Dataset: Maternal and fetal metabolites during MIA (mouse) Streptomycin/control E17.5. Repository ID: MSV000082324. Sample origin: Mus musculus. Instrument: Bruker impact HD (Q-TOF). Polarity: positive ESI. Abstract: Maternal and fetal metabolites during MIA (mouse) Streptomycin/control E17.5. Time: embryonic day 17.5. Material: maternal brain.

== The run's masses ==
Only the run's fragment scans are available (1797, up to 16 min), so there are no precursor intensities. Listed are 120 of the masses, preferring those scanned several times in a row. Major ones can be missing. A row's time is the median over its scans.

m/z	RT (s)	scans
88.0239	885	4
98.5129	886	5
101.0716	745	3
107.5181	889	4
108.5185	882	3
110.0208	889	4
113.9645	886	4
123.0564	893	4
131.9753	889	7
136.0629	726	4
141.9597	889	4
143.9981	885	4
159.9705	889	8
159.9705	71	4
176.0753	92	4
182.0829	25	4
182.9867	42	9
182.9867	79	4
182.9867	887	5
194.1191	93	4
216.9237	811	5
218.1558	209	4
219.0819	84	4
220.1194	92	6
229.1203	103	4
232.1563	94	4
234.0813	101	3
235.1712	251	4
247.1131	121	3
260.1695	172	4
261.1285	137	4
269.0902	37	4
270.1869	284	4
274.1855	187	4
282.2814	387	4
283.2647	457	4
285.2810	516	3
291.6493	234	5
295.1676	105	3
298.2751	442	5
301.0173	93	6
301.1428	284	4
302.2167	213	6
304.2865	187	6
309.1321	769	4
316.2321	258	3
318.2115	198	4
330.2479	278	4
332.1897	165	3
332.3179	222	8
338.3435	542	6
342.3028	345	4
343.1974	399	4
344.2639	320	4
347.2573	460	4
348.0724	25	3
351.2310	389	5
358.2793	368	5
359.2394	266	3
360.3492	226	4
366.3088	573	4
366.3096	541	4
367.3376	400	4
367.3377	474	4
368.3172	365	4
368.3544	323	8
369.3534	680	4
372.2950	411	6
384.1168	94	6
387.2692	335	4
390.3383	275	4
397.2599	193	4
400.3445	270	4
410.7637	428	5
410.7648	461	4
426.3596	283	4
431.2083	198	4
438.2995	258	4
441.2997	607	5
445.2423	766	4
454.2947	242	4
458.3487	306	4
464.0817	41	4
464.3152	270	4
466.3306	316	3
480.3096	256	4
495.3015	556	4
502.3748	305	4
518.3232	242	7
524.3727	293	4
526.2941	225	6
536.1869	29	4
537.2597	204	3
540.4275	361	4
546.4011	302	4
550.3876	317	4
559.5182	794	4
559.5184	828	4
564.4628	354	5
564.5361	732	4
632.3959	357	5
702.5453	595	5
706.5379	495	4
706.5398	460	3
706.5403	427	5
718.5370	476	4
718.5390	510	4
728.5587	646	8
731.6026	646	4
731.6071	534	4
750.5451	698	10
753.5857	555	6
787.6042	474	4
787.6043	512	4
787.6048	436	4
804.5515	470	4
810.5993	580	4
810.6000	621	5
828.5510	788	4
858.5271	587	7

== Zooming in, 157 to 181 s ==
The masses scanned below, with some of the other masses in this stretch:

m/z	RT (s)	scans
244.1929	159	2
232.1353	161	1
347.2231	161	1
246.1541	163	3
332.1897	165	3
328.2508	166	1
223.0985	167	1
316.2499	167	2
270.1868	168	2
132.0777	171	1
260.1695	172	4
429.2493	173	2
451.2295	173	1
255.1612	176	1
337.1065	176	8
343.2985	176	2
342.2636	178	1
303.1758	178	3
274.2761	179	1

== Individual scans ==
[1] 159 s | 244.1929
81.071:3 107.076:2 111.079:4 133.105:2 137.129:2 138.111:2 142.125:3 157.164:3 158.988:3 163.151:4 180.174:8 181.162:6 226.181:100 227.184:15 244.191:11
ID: Likely formula C13H25NO3 ([M+H]+, ion C13H26NO3+). A better scan would help confirm this. Estimated probability 0.76.
Candidates for C13H25NO3 [M+H]+, with the chance of each:
N-Undecanoylglycine, CCCCCCCCCCC(=O)NCC(=O)O (0.11)
not listed (0.89)
Fragment ions:
226.181: C13H24NO2+ (H2O lost)
244.191: precursor

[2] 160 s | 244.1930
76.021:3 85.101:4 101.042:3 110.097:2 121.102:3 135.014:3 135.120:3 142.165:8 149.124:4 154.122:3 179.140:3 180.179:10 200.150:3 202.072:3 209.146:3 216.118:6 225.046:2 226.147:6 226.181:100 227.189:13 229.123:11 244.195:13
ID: Likely formula C13H25NO3 ([M+H]+, ion C13H26NO3+). A better scan would help confirm this. Estimated probability 0.75.
Candidates for C13H25NO3 [M+H]+, with the chance of each:
N-Undecanoylglycine, CCCCCCCCCCC(=O)NCC(=O)O (0.10)
not listed (0.90)
Fragment ions:
85.101: C6H13+
226.181: C13H24NO2+ (H2O lost)
244.195: precursor

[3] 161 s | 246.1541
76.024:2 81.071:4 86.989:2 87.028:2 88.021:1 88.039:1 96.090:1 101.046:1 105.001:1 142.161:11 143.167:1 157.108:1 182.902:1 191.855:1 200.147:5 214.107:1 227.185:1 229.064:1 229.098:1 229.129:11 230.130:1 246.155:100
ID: Composition C12H24NO2S+; not identified further. A better scan would help confirm this.

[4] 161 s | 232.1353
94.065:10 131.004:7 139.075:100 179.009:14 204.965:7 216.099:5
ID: Likely formula C14H17NO2 ([M+H]+, ion C14H18NO2+). Estimated probability 0.78. Class: Benzene and substituted derivatives. A better scan would help confirm this.
Candidates for C14H17NO2 [M+H]+, with the chance of each:
6-ethyl-N-phenyl-3,4-dihydro-2H-pyran-5-carboxamide, CCC1=C(C(=O)Nc2ccccc2)CCCO1 (0.10)
O=C(CC1CCCCC1=O)Nc1ccccc1 (in silico) (0.08)
not listed (0.82)
Fragment ions:
94.065: C6H8N+
139.075: C8H11O2+ (C6H7N lost)

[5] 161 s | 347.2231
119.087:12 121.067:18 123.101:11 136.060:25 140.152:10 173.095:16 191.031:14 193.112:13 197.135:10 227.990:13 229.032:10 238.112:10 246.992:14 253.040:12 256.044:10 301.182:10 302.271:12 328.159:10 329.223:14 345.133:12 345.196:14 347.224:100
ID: Tentative composition C21H31O4+. Much of the strong signal is not assigned to this ion.

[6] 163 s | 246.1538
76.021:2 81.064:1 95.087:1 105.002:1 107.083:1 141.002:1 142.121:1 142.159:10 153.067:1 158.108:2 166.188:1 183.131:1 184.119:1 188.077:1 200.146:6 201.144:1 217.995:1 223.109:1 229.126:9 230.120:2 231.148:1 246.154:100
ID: Composition C12H24NO2S+; not identified further. A better scan would help confirm this.

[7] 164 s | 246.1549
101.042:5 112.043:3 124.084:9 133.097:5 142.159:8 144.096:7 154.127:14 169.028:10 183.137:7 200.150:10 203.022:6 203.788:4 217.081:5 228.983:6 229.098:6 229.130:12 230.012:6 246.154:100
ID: Losses from the precursor: CH2O2 to 200.150. Low-mass fragments fit 133.097 C5H13N2O2+.

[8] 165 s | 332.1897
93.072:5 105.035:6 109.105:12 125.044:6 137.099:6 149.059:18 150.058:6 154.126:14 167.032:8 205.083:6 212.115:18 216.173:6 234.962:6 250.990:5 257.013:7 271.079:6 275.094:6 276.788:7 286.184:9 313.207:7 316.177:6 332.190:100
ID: Tentative composition C16H30NO4S+. The call may need more than this one scan.

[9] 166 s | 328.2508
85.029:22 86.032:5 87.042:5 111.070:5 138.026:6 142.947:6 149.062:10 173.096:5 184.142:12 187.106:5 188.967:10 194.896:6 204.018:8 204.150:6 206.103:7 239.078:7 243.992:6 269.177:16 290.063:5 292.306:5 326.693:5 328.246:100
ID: Losses from the precursor: C3H9N to 269.177. Low-mass fragments fit 85.029 C4H5O2+.

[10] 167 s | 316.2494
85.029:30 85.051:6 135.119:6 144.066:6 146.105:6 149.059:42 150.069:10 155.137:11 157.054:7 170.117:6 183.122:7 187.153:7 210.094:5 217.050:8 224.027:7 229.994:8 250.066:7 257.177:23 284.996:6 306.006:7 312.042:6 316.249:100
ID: Tentative composition C17H34NO4+. A better scan would help confirm this.

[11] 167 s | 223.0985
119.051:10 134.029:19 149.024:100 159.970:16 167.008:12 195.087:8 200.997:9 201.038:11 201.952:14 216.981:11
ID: Likely formula C12H14O4 ([M+H]+, ion C12H15O4+). A better scan would help confirm this. Estimated probability 0.81.
Fragment ions:
119.051: C8H7O+
149.024: C8H5O3+ (C4H10O lost)

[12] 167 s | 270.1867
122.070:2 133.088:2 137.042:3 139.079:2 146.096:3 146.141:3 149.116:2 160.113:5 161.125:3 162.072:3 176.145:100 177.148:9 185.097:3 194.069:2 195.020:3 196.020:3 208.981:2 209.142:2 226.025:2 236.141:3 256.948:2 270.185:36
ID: Formula candidates: C18H24NO+ 0.54. If right, neutral C18H23NO, [M+H]+. If C18H24NO+: fragments: 176.145 C12H18N+, 160.113 C11H14N+.

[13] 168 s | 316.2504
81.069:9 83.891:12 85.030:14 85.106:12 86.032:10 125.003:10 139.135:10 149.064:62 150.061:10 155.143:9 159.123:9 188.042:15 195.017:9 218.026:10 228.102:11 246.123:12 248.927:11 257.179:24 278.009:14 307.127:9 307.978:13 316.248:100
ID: Tentative composition C17H34NO4+. A better scan would help confirm this. Much of the strong signal is not assigned to this ion.

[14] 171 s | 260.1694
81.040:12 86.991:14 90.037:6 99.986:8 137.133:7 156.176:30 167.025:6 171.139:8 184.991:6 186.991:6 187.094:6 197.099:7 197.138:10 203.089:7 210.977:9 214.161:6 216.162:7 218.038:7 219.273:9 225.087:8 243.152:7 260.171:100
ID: Low-mass fragments fit 156.176 C10H22N+, 137.133 C10H17+.

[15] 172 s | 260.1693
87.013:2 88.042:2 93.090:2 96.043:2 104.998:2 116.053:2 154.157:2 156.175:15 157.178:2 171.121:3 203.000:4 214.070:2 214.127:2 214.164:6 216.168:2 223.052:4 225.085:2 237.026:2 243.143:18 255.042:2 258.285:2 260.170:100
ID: Losses from the precursor: NH3 to 243.143, CH2O2 to 214.164. Formula candidates: C13H26NO2S+ 0.74. If right, neutral C13H25NO2S, [M+H]+. If C13H26NO2S+: fragments: 243.143 C13H23O2S+, 214.164 C12H24NS+, 214.127 C11H20NOS+, 171.121 C10H19S+, 156.175 C10H22N+, 116.053 C5H10NS+.

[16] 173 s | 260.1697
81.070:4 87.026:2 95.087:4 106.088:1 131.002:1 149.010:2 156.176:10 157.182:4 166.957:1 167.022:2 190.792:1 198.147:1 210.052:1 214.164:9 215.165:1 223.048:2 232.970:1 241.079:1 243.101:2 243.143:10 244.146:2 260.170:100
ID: Losses from the precursor: NH3 to 243.143, CH2O2 to 214.164. Formula candidates: C13H26NO2S+ 0.84. If right, neutral C13H25NO2S, [M+H]+. If C13H26NO2S+: fragment formulas: 243.143 C13H23O2S+, 214.164 C12H24NS+, 156.176 C10H22N+, 87.026 C4H7S+, 81.070 C6H9+.

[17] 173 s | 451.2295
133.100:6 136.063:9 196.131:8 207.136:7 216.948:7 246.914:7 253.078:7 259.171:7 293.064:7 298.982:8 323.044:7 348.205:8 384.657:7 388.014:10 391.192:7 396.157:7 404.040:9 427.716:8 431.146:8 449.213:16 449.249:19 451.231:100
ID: Tentative composition C22H36NaO8+. Another ion of the same compound would help confirm this.

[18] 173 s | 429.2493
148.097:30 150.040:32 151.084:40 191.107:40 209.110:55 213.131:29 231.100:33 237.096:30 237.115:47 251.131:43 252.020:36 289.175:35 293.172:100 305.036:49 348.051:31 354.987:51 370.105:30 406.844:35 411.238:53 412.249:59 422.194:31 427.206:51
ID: Composition C22H37O8+; not identified further. A better scan would help confirm this. Much of the strong signal is not assigned to this ion.

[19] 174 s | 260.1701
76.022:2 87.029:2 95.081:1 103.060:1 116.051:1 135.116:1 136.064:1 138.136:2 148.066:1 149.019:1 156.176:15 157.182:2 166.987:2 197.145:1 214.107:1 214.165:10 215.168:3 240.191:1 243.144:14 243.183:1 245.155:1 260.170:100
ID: Losses from the precursor: NH3 to 243.144, CH2O2 to 214.165. Formula candidates: C13H26NO2S+ 0.68. If right, neutral C13H25NO2S, [M+H]+. If C13H26NO2S+: assigned ions: 243.144 C13H23O2S+, 214.165 C12H24NS+, 156.176 C10H22N+, 76.022 C2H6NS+.

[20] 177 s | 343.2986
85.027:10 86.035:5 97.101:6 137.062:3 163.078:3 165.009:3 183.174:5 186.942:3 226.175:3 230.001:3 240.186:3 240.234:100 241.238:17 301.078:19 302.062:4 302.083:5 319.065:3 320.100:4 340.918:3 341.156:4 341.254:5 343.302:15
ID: Tentative composition C19H39N2O3+. A better scan would help confirm this. Estimated probability 0.88.
Fragment ions:
97.101: C7H13+
183.174: C12H23O+
240.234: C15H30NO+

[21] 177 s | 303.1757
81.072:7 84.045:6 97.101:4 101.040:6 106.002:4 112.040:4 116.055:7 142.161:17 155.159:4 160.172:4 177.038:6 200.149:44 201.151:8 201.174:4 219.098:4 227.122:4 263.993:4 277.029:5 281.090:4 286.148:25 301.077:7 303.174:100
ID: Losses from the precursor: NH3 to 286.148. Formula candidates: C14H27N2O3S+ 0.75. If right, neutral C14H26N2O3S, [M+H]+. If C14H27N2O3S+: assigned product ions: 286.148 C14H24NO3S+, 227.122 C11H19N2OS+, 219.098 C12H15N2S+, 200.149 C11H22NS+, 142.161 C9H20N+, 112.040 C5H6NO2+, 101.040 C8H5+, 97.101 C7H13+, 84.045 C4H6NO+.

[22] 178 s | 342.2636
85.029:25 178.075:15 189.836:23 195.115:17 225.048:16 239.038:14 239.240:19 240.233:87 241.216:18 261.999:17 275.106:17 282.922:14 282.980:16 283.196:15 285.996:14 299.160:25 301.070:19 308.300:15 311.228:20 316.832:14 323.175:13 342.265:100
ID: Tentative composition C19H36NO4+. The call may need more than this one scan. Much of the strong signal is not assigned to this ion.

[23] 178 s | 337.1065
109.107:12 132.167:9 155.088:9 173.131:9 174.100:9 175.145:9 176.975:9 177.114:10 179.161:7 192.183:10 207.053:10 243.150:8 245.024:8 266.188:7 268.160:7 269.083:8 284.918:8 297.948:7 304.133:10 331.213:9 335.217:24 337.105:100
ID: Unassigned.

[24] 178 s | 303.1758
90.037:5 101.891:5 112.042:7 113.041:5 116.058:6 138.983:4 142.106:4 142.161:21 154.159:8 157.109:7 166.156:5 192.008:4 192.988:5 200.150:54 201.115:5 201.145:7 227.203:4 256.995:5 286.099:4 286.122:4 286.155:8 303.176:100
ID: Low-mass fragments fit 154.159 C10H20N+, 142.161 C9H20N+.

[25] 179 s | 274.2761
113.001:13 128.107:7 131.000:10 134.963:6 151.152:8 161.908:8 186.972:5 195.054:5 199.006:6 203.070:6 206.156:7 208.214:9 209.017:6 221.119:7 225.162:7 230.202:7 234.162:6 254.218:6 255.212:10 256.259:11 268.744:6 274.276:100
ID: Tentative composition C16H36NO2+. A better scan would help confirm this.

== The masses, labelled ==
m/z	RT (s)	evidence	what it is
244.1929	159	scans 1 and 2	probably C13H25NO3 [M+H]+
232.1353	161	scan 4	probably C14H17NO2 [M+H]+
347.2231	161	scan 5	tentatively C21H31O4+ (the spectrum may be mixed)
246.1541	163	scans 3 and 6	probably C12H24NO2S+
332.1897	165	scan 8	tentatively C16H30NO4S+
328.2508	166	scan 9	no label
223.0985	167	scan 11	probably C12H14O4 [M+H]+
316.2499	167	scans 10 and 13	tentatively C17H34NO4+
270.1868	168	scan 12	no label
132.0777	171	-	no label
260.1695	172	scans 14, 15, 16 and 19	no label
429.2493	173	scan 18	probably C22H37O8+ (the spectrum may be mixed)
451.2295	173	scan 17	tentatively C22H36NaO8+
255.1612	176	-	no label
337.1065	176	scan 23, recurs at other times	no label (perhaps background, or a peak's tail)
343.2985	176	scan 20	tentatively C19H39N2O3+
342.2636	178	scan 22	tentatively C19H36NO4+ (the spectrum may be mixed)
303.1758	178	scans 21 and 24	no label
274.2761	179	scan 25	tentatively C16H36NO2+